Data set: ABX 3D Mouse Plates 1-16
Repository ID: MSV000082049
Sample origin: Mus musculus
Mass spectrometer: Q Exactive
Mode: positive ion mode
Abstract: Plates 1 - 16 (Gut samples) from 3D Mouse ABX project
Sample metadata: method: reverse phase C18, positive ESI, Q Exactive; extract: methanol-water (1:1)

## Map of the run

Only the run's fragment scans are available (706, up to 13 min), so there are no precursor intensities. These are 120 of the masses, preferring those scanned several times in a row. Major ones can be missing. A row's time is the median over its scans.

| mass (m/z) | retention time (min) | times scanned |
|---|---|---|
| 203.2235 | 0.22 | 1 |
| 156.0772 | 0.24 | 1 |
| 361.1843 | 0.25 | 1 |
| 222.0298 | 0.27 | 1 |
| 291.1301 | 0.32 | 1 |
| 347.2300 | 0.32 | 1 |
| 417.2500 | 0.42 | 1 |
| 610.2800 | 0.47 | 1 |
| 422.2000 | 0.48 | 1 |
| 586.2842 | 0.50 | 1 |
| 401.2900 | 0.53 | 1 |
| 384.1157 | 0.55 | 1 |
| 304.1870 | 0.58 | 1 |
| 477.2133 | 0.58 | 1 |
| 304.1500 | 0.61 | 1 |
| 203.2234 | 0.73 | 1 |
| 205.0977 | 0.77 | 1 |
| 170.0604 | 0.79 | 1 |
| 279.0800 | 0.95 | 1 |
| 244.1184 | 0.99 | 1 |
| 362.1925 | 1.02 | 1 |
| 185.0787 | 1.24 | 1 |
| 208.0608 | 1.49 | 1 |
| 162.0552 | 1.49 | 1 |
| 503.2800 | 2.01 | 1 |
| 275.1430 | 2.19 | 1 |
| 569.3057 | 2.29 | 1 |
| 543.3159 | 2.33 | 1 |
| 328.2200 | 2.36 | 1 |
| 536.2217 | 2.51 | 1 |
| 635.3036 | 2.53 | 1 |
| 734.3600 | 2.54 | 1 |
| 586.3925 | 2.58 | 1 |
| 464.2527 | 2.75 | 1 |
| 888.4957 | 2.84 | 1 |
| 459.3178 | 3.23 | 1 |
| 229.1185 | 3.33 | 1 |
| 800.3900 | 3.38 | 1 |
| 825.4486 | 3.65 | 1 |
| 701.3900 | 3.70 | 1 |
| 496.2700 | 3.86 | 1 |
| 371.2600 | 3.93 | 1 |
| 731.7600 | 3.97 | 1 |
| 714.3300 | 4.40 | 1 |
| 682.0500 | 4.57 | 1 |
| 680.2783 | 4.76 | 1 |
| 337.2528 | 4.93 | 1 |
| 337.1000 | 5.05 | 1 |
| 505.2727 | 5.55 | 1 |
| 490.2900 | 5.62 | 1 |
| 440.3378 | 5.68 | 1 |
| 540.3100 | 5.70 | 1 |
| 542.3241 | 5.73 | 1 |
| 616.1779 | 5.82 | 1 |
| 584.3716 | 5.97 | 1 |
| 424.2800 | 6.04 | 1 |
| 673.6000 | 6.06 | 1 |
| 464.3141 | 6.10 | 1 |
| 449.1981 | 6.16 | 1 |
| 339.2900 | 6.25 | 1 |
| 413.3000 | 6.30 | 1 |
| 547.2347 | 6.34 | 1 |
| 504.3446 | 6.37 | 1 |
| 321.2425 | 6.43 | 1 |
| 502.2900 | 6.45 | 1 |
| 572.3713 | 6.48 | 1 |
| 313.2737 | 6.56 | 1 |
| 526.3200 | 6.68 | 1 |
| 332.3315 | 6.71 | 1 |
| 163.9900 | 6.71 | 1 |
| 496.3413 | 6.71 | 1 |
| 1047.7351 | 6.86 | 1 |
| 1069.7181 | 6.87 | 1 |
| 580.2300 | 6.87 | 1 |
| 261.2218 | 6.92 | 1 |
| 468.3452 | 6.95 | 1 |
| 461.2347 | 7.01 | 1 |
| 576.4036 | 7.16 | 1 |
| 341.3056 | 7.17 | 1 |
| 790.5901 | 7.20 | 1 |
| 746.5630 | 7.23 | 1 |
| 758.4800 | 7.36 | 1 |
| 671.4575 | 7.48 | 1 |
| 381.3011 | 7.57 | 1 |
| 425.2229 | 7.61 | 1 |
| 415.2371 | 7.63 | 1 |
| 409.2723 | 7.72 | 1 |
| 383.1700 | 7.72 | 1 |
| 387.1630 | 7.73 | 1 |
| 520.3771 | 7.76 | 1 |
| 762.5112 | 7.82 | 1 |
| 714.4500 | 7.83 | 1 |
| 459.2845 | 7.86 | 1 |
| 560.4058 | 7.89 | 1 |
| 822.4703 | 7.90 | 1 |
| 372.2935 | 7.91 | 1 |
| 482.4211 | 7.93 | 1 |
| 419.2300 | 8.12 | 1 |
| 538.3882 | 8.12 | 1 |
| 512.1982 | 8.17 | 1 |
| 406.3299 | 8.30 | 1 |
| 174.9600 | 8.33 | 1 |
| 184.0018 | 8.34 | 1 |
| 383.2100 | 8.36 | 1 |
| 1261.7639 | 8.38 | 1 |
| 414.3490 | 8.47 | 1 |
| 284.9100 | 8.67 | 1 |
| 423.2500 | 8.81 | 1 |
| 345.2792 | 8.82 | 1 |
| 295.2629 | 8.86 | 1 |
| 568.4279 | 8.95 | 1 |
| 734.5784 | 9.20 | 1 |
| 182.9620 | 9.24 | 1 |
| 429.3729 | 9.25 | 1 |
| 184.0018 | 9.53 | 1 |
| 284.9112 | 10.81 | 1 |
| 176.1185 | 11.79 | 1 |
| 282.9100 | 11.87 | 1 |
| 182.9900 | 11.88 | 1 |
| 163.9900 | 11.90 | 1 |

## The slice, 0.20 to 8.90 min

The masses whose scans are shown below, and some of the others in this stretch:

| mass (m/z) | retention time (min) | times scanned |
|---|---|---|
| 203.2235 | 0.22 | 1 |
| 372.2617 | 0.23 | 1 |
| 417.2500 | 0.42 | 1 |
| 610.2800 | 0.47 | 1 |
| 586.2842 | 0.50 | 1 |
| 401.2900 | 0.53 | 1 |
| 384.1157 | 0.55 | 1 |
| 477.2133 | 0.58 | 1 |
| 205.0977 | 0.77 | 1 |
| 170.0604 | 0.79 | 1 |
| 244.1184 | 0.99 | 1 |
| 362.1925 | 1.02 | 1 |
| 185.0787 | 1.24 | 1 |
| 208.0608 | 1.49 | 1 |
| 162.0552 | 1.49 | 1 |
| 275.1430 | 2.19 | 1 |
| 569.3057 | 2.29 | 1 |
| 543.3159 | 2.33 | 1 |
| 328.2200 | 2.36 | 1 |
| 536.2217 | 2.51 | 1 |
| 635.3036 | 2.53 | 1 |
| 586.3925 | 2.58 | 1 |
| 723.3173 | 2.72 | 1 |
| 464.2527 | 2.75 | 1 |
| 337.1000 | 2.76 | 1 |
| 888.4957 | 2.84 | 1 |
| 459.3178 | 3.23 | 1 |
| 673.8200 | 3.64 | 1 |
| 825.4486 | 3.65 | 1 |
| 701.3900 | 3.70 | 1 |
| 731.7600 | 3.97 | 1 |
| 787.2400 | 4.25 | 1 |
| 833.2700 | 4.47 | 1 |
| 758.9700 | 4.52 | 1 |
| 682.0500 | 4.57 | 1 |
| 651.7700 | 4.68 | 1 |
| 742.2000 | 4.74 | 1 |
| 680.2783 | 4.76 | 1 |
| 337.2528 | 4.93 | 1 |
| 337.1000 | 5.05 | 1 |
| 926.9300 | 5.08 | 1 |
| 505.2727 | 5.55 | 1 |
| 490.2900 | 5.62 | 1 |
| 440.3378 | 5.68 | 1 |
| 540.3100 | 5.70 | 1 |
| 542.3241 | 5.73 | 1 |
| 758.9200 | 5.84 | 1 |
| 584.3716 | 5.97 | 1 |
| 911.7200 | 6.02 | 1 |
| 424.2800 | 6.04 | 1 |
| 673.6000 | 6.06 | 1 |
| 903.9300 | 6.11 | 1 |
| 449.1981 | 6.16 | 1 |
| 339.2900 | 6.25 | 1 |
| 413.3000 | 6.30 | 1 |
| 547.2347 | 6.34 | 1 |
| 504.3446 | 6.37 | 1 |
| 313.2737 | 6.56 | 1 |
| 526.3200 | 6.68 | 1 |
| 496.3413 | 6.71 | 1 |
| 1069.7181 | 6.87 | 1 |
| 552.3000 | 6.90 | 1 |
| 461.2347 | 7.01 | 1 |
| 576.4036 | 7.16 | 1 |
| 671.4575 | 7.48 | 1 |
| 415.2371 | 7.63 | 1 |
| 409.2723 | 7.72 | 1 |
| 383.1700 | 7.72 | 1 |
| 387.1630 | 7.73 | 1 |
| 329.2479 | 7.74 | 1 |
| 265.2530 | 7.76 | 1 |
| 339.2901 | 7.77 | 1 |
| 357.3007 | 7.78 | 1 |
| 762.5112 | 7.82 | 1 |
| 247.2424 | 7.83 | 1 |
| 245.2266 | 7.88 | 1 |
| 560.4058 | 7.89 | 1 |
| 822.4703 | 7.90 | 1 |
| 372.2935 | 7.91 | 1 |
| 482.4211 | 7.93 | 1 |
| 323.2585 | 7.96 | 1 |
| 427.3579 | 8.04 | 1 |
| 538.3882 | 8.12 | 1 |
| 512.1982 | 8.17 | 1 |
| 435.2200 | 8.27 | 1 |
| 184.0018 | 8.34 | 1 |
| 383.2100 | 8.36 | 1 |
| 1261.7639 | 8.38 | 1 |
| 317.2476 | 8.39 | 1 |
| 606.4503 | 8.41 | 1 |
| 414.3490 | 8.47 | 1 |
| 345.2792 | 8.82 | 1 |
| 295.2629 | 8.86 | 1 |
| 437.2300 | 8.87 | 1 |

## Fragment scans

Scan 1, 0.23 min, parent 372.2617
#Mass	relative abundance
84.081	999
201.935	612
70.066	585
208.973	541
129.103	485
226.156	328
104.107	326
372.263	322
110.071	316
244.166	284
Tentative composition C17H34N5O4+. This ion alone may not settle the call. Confidence 0.62.
Annotated peaks: 70.066: C4H8N+ | 84.081: C5H10N+ | 104.107: C5H14NO+ | 110.071: C5H8N3+ | 129.103: C6H13N2O+ | 226.156: C11H20N3O2+ | 244.166: C11H22N3O3+ | 372.263: C17H34N5O4+ (precursor)

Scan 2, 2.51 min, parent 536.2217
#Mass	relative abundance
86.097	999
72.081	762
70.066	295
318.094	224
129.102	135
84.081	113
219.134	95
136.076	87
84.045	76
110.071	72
Small ions: 136.076 C8H10NO+, 129.102 C6H13N2O+, 110.071 C5H8N3+, 86.097 C5H12N+, 84.081 C5H10N+, 84.045 C4H6NO+, 72.081 C4H10N+, 70.066 C4H8N+. Commonly read as 86.097 (leucine or isoleucine immonium), 70.066 (proline immonium), though other structures fit. Tentative formulas, best first: C20H34N5O12+ 0.12. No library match.

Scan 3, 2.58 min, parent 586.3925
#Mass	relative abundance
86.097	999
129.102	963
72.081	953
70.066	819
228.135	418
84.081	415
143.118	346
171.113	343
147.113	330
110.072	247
[M+H]+ of C27H51N7O7; a weak lead is CCC(C)C(NC(=O)C(CC(C)C)NC(=O)CNC(=O)C(N)C(C)C)C(=O)NCC(=O)NC(CCCCN)C(=O)O or something close to it. Confidence 0.51.
Annotated peaks: 70.066: C4H8N+ | 72.081: C4H10N+ | 84.081: C5H10N+ | 86.097: C5H12N+ | 110.072: C5H8N3+ | 129.102: C6H13N2O+ | 143.118: C7H15N2O+ | 147.113: C6H15N2O2+ | 171.113: C8H15N2O2+ | 228.135: C10H18N3O3+

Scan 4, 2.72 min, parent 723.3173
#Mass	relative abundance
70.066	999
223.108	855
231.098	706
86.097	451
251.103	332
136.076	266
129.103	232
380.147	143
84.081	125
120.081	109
Small ions: 136.076 C8H10NO+, 129.103 C6H13N2O+, 120.081 C8H10N+, 86.097 C5H12N+, 84.081 C5H10N+, 70.066 C4H8N+. Commonly read as 136.076 (tyrosine immonium), 86.097 (leucine or isoleucine immonium), 70.066 (proline immonium), though other structures fit. Tentative formulas, best first: C31H51N2O17+ 0.12. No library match.

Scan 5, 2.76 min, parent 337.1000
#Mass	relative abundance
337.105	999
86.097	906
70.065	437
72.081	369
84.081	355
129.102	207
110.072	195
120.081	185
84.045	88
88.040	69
Small ions: 129.102 C6H13N2O+, 120.081 C8H10N+, 110.072 C5H8N3+, 88.040 C3H6NO2+, 86.097 C5H12N+, 84.081 C5H10N+, 84.045 C4H6NO+, 72.081 C4H10N+, 70.065 C4H8N+. Commonly read as 120.081 (phenylalanine immonium), 110.072 (histidine immonium), 86.097 (leucine or isoleucine immonium), though other structures fit. Tentative formulas, best first: C10H17N4O9+ 0.16. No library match.

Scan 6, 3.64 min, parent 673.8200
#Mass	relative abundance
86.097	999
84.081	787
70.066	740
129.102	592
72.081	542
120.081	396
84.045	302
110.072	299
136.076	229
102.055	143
Small ions: 136.076 C8H10NO+, 129.102 C6H13N2O+, 120.081 C8H10N+, 110.072 C5H8N3+, 102.055 C4H8NO2+, 86.097 C5H12N+, 84.081 C5H10N+, 84.045 C4H6NO+, 72.081 C4H10N+, 70.066 C4H8N+. Commonly read as 136.076 (tyrosine immonium), 120.081 (phenylalanine immonium), 110.072 (histidine immonium), though other structures fit. Formula: undetermined. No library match.

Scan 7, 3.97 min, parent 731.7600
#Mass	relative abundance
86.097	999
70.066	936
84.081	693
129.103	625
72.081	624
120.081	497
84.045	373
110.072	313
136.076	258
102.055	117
Small ions: 136.076 C8H10NO+, 129.103 C6H13N2O+, 120.081 C8H10N+, 110.072 C5H8N3+, 102.055 C4H8NO2+, 86.097 C5H12N+, 84.081 C5H10N+, 84.045 C4H6NO+, 72.081 C4H10N+, 70.066 C4H8N+. Commonly read as 136.076 (tyrosine immonium), 120.081 (phenylalanine immonium), 110.072 (histidine immonium), though other structures fit. Formula: undetermined. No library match.

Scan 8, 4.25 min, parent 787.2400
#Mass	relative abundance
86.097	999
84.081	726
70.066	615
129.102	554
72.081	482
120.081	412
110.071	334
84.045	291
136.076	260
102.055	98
Small ions: 136.076 C8H10NO+, 129.102 C6H13N2O+, 120.081 C8H10N+, 110.071 C5H8N3+, 102.055 C4H8NO2+, 86.097 C5H12N+, 84.081 C5H10N+, 84.045 C4H6NO+, 72.081 C4H10N+, 70.066 C4H8N+. Commonly read as 136.076 (tyrosine immonium), 120.081 (phenylalanine immonium), 110.071 (histidine immonium), though other structures fit. Formula: undetermined. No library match.

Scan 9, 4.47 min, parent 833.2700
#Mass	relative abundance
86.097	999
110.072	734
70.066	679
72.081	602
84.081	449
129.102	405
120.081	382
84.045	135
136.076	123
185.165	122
Small ions: 136.076 C8H10NO+, 129.102 C6H13N2O+, 120.081 C8H10N+, 110.072 C5H8N3+, 86.097 C5H12N+, 84.081 C5H10N+, 84.045 C4H6NO+, 72.081 C4H10N+, 70.066 C4H8N+. Commonly read as 120.081 (phenylalanine immonium), 110.072 (histidine immonium), 86.097 (leucine or isoleucine immonium), though other structures fit. Formula: undetermined. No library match.

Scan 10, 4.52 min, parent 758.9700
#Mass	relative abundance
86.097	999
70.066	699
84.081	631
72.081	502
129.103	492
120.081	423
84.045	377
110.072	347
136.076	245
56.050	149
Small ions: 136.076 C8H10NO+, 129.103 C6H13N2O+, 120.081 C8H10N+, 110.072 C5H8N3+, 86.097 C5H12N+, 84.081 C5H10N+, 84.045 C4H6NO+, 72.081 C4H10N+, 70.066 C4H8N+, 56.050 C3H6N+. Commonly read as 136.076 (tyrosine immonium), 120.081 (phenylalanine immonium), 110.072 (histidine immonium), though other structures fit. Formula: undetermined. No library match.

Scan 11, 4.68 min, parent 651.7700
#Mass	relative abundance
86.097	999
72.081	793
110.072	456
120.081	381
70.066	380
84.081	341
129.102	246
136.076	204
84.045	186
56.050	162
Small ions: 136.076 C8H10NO+, 129.102 C6H13N2O+, 120.081 C8H10N+, 110.072 C5H8N3+, 86.097 C5H12N+, 84.081 C5H10N+, 84.045 C4H6NO+, 72.081 C4H10N+, 70.066 C4H8N+, 56.050 C3H6N+. Commonly read as 136.076 (tyrosine immonium), 120.081 (phenylalanine immonium), 110.072 (histidine immonium), though other structures fit. Formula: undetermined. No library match.

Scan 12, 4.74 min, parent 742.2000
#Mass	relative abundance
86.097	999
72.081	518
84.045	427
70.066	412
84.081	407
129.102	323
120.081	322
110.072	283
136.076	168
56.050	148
Small ions: 136.076 C8H10NO+, 129.102 C6H13N2O+, 120.081 C8H10N+, 110.072 C5H8N3+, 86.097 C5H12N+, 84.081 C5H10N+, 84.045 C4H6NO+, 72.081 C4H10N+, 70.066 C4H8N+, 56.050 C3H6N+. Commonly read as 136.076 (tyrosine immonium), 120.081 (phenylalanine immonium), 110.072 (histidine immonium), though other structures fit. Tentative formulas, best first: C23H40N3O24+ 0.16. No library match.

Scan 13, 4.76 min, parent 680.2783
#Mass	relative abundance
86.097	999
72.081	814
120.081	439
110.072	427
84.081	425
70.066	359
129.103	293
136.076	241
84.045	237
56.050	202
Small ions: 136.076 C8H10NO+, 129.103 C6H13N2O+, 120.081 C8H10N+, 110.072 C5H8N3+, 86.097 C5H12N+, 84.081 C5H10N+, 84.045 C4H6NO+, 72.081 C4H10N+, 70.066 C4H8N+, 56.050 C3H6N+. Commonly read as 136.076 (tyrosine immonium), 120.081 (phenylalanine immonium), 110.072 (histidine immonium), though other structures fit. Formula: undetermined. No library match.

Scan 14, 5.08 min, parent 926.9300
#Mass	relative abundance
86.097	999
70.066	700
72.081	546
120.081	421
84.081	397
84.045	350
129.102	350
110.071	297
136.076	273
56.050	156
Small ions: 136.076 C8H10NO+, 129.102 C6H13N2O+, 120.081 C8H10N+, 110.071 C5H8N3+, 86.097 C5H12N+, 84.081 C5H10N+, 84.045 C4H6NO+, 72.081 C4H10N+, 70.066 C4H8N+, 56.050 C3H6N+. Commonly read as 136.076 (tyrosine immonium), 120.081 (phenylalanine immonium), 110.071 (histidine immonium), though other structures fit. Formula: undetermined. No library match.

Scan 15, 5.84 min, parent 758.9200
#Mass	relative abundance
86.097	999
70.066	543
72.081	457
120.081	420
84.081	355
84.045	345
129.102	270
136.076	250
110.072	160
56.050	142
Small ions: 136.076 C8H10NO+, 129.102 C6H13N2O+, 120.081 C8H10N+, 110.072 C5H8N3+, 86.097 C5H12N+, 84.081 C5H10N+, 84.045 C4H6NO+, 72.081 C4H10N+, 70.066 C4H8N+, 56.050 C3H6N+. Commonly read as 136.076 (tyrosine immonium), 120.081 (phenylalanine immonium), 110.072 (histidine immonium), though other structures fit. Formula: undetermined. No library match.

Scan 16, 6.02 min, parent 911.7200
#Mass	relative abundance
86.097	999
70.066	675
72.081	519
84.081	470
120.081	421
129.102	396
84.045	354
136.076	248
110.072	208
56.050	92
Small ions: 136.076 C8H10NO+, 129.102 C6H13N2O+, 120.081 C8H10N+, 110.072 C5H8N3+, 86.097 C5H12N+, 84.081 C5H10N+, 84.045 C4H6NO+, 72.081 C4H10N+, 70.066 C4H8N+, 56.050 C3H6N+. Commonly read as 136.076 (tyrosine immonium), 120.081 (phenylalanine immonium), 110.072 (histidine immonium), though other structures fit. Formula: undetermined. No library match.

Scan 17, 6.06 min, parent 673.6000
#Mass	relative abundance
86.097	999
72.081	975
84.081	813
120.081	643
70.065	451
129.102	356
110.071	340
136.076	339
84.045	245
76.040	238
Small ions: 136.076 C8H10NO+, 129.102 C6H13N2O+, 120.081 C8H10N+, 110.071 C5H8N3+, 86.097 C5H12N+, 84.081 C5H10N+, 84.045 C4H6NO+, 76.040 C2H6NO2+, 72.081 C4H10N+, 70.065 C4H8N+. Commonly read as 136.076 (tyrosine immonium), 120.081 (phenylalanine immonium), 110.071 (histidine immonium), though other structures fit. Tentative formulas, best first: C41H77N4O3+ 0.09. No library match.

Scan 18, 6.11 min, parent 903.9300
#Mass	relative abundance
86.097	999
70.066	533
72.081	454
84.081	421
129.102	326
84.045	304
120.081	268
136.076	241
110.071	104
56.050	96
Small ions: 136.076 C8H10NO+, 129.102 C6H13N2O+, 120.081 C8H10N+, 110.071 C5H8N3+, 86.097 C5H12N+, 84.081 C5H10N+, 84.045 C4H6NO+, 72.081 C4H10N+, 70.066 C4H8N+, 56.050 C3H6N+. Commonly read as 136.076 (tyrosine immonium), 120.081 (phenylalanine immonium), 86.097 (leucine or isoleucine immonium), though other structures fit. Formula: undetermined. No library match.

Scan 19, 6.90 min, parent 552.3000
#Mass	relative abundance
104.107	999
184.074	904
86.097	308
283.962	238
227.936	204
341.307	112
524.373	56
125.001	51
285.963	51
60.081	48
Small ions: 104.107 C5H14NO+, 86.097 C5H12N+. Commonly read as 104.107 (choline), though other structures fit. Formula: undetermined. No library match.

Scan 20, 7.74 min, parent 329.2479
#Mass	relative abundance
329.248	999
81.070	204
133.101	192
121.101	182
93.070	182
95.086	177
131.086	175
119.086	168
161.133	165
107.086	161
The ion is C22H33O2+. Confidence 1.00. Class: Fatty Acyls.
Annotated peaks: 81.070: C6H9+ | 93.070: C7H9+ | 95.086: C7H11+ | 107.086: C8H11+ | 119.086: C9H11+ | 121.101: C9H13+ | 131.086: C10H11+ | 133.101: C10H13+ | 161.133: C12H17+ | 329.248: C22H33O2+ (precursor)

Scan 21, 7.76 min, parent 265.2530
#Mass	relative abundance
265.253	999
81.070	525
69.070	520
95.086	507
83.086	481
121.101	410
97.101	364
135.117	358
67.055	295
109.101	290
The ion is C18H33O+. Confidence 1.00. Class: Fatty Acyls.
Annotated peaks: 67.055: C5H7+ | 69.070: C5H9+ | 81.070: C6H9+ | 83.086: C6H11+ | 95.086: C7H11+ | 97.101: C7H13+ | 109.101: C8H13+ | 121.101: C9H13+ | 135.117: C10H15+ | 265.253: C18H33O+ (precursor)

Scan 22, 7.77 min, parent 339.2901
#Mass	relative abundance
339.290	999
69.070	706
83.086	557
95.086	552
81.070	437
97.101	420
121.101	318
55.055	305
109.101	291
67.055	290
The ion is C21H39O3+. Confidence 1.00. Class: Glycerolipids.
Annotated peaks: 55.055: C4H7+ | 67.055: C5H7+ | 69.070: C5H9+ | 81.070: C6H9+ | 83.086: C6H11+ | 95.086: C7H11+ | 97.101: C7H13+ | 109.101: C8H13+ | 121.101: C9H13+ | 339.290: C21H39O3+ (precursor)

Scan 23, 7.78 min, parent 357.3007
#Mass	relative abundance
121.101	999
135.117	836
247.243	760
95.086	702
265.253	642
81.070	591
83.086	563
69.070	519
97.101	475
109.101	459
A weak lead: MG 18:1, C21H40O4, [M+H]+. Confidence 0.51.
Annotated peaks: 69.070: C5H9+ | 81.070: C6H9+ | 83.086: C6H11+ | 95.086: C7H11+ | 97.101: C7H13+ | 109.101: C8H13+ | 121.101: C9H13+ | 135.117: C10H15+ | 247.243: C18H31+ | 265.253: C18H33O+ (C3H8O3 lost)

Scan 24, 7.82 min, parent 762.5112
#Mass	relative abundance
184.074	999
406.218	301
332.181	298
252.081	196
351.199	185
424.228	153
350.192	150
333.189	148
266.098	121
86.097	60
Formula only (level 4): ion C43H73NO8P+; adduct uncertain.
Annotated peaks: 86.097: C5H12N+ | 184.074: C5H15NO4P+ | 252.081: C19H10N+ | 266.098: C20H12N+ | 350.192: C26H24N+ | 351.199: C26H25N+• | 406.218: C29H28NO+

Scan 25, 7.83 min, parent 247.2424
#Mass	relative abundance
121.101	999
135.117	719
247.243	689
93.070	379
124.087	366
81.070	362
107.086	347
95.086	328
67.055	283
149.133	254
The ion is C18H31+. Confidence 1.00.
Annotated peaks: 67.055: C5H7+ | 81.070: C6H9+ | 93.070: C7H9+ | 95.086: C7H11+ | 107.086: C8H11+ | 121.101: C9H13+ | 135.117: C10H15+ | 149.133: C11H17+ (C7H14 lost) | 247.243: C18H31+ (precursor)

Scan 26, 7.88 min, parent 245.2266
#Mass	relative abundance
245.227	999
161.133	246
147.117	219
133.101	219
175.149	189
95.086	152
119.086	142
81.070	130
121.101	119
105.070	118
The ion is C18H29+. Confidence 1.00.
Annotated peaks: 81.070: C6H9+ | 95.086: C7H11+ | 105.070: C8H9+ | 119.086: C9H11+ | 121.101: C9H13+ | 133.101: C10H13+ | 147.117: C11H15+ (C7H14 lost) | 161.133: C12H17+ (C6H12 lost) | 175.149: C13H19+ (C5H10 lost) | 245.227: C18H29+ (precursor)

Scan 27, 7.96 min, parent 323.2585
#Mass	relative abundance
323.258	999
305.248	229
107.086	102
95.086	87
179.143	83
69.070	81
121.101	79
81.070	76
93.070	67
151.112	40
Ion C20H35O3+, likely [M+H]+ of C20H34O3; structure open. Confidence 0.85. Class: Hydroxy acids and derivatives.
Candidates for C20H34O3 [M+H]+, with the chance of each: CCCc1oc(CCCCCCCCCCC(=O)O)c(C)c1C (0.19) | CCCCCc1oc(CCCCCCCCC(=O)O)c(C)c1C (0.10) | other (0.71)
Annotated peaks: 69.070: C5H9+ | 81.070: C6H9+ | 93.070: C7H9+ | 95.086: C7H11+ | 107.086: C8H11+ | 121.101: C9H13+ | 151.112: C10H15O+ | 179.143: C12H19O+ | 305.248: C20H33O2+ (H2O lost) | 323.258: C20H35O3+ (precursor)

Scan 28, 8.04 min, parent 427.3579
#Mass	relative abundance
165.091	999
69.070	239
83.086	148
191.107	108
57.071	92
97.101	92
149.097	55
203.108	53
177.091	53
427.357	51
The ion is C29H47O2+. Confidence 0.99. Class: Prenol lipids.
Annotated peaks: 57.071: C4H9+ | 69.070: C5H9+ | 83.086: C6H11+ | 97.101: C7H13+ | 149.097: C10H13O+ | 165.091: C10H13O2+ | 177.091: C11H13O2+ | 191.107: C12H15O2+ | 203.108: C13H15O2+ | 427.357: C29H47O2+ (precursor)

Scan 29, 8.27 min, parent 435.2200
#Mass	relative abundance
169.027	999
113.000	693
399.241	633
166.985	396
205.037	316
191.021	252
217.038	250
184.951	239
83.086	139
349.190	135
Small ions: 83.086 C6H11+. Formula: undetermined. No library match.

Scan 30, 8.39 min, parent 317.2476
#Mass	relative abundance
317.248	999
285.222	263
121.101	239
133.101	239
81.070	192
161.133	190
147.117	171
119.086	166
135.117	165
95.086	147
The ion is C21H33O2+. Confidence 1.00.
Annotated peaks: 81.070: C6H9+ | 95.086: C7H11+ | 119.086: C9H11+ | 121.101: C9H13+ | 133.101: C10H13+ | 135.117: C10H15+ | 147.117: C11H15+ | 161.133: C12H17+ | 285.222: C20H29O+ (CH4O lost) | 317.248: C21H33O2+ (precursor)

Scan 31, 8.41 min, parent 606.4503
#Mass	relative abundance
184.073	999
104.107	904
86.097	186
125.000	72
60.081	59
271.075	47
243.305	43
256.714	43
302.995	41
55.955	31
Lipid: LPC 24:1 (C32H64NO7P, [M+H]+).
Annotated peaks: 60.081: C3H10N+ | 86.097: C5H12N+ | 104.107: C5H14NO+ | 125.000: C2H6O4P+ | 184.073: C5H15NO4P+

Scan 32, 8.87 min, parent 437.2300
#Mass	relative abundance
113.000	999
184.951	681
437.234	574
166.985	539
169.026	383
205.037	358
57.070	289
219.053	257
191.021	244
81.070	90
Small ions: 81.070 C6H9+, 57.070 C4H9+. Formula: undetermined. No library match.

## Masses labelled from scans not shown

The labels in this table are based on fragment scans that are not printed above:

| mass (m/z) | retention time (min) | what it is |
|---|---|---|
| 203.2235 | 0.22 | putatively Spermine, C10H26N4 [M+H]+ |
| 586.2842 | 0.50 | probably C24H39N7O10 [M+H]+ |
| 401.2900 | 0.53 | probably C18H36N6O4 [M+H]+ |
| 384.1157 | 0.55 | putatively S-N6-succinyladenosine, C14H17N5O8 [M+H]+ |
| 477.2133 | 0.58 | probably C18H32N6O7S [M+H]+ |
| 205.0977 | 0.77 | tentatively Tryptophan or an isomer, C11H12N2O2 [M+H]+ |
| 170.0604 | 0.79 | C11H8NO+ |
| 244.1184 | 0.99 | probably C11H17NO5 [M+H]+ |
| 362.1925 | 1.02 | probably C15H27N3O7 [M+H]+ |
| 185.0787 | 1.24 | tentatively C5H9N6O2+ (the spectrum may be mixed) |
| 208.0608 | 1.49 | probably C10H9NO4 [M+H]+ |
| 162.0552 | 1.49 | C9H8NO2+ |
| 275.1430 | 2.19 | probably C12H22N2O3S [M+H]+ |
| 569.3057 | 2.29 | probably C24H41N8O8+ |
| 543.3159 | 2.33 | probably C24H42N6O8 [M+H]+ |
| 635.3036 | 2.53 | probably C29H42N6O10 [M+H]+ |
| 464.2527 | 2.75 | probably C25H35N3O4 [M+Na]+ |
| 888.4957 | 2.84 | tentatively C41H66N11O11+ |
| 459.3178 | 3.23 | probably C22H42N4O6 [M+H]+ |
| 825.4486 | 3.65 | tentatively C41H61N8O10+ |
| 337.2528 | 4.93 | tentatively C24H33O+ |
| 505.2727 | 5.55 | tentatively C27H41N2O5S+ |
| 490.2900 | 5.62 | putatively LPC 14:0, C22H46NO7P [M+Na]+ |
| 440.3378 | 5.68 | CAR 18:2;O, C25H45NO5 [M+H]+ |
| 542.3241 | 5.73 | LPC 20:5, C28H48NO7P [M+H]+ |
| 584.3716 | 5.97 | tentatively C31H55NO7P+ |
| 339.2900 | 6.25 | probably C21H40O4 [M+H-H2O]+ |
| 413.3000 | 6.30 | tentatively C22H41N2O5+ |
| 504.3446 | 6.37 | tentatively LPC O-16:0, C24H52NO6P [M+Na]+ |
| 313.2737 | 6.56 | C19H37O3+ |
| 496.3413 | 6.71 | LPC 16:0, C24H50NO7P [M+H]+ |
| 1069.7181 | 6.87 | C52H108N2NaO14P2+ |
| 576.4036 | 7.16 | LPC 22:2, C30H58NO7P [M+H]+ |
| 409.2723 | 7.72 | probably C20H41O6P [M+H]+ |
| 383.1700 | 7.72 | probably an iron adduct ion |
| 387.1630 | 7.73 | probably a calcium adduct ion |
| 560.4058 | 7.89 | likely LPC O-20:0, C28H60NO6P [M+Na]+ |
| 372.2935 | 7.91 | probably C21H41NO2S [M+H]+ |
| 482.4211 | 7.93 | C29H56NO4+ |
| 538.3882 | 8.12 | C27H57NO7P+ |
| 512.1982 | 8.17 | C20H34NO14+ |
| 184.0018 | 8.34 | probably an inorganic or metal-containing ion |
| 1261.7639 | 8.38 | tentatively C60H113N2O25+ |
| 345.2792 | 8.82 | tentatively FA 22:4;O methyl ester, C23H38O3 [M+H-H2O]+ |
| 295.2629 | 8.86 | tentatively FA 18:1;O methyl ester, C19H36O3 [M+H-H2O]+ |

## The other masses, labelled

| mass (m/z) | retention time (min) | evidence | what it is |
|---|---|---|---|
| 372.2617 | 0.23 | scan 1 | tentatively C17H34N5O4+ |
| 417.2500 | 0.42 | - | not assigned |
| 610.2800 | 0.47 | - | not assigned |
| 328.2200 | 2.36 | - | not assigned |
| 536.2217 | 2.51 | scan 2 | not assigned |
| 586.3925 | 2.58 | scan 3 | tentatively CCC(C)C(NC(=O)C(CC(C)C)NC(=O)CNC(=O)C(N)C(C)C)C(=O)NCC(=O)NC(CCCCN)C(=O)O or an isomer, C27H51N7O7 [M+H]+ |
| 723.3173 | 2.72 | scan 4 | not assigned |
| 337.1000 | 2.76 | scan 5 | not assigned |
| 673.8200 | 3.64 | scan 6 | not assigned |
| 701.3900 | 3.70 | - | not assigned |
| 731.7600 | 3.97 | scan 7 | not assigned |
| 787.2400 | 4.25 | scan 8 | not assigned |
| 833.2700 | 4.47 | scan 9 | not assigned |
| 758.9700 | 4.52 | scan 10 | not assigned |
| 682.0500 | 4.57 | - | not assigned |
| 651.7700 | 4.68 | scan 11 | not assigned |
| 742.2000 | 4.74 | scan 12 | not assigned |
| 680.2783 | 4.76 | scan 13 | not assigned |
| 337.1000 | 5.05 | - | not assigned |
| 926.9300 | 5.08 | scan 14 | not assigned |
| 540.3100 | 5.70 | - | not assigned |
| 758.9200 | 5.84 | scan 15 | not assigned |
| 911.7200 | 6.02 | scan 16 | not assigned |
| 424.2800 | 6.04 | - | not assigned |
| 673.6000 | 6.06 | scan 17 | not assigned |
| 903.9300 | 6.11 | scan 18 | not assigned |
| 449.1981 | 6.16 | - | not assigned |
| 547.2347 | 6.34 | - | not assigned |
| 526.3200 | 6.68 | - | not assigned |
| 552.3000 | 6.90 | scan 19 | not assigned |
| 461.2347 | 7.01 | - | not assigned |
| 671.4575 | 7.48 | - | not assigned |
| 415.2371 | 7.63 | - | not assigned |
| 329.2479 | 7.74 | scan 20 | C22H33O2+ |
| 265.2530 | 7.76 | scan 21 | C18H33O+ |
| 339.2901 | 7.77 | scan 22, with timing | probably [M+H-H2O]+ of the molecule that gives 357.3007 (tentatively MG 18:1) |
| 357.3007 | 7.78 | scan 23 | tentatively MG 18:1, C21H40O4 [M+H]+ |
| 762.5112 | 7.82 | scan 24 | C43H73NO8P+ |
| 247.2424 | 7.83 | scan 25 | C18H31+ |
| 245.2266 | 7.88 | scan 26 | C18H29+ |
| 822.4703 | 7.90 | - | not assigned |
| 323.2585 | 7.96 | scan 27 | probably C20H34O3 [M+H]+ |
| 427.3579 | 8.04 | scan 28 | C29H47O2+ |
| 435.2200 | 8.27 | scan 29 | not assigned |
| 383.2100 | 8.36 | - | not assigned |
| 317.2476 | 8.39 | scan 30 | C21H33O2+ |
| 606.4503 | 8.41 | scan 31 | LPC 24:1, C32H64NO7P [M+H]+ |
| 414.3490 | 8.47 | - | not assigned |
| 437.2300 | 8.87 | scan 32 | not assigned |

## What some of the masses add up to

- At 7.78 min, 2 masses probably come from one molecule, tentatively MG 18:1 (C21H40O4): 357.3007 [M+H]+ and 339.2901 [M+H-H2O]+.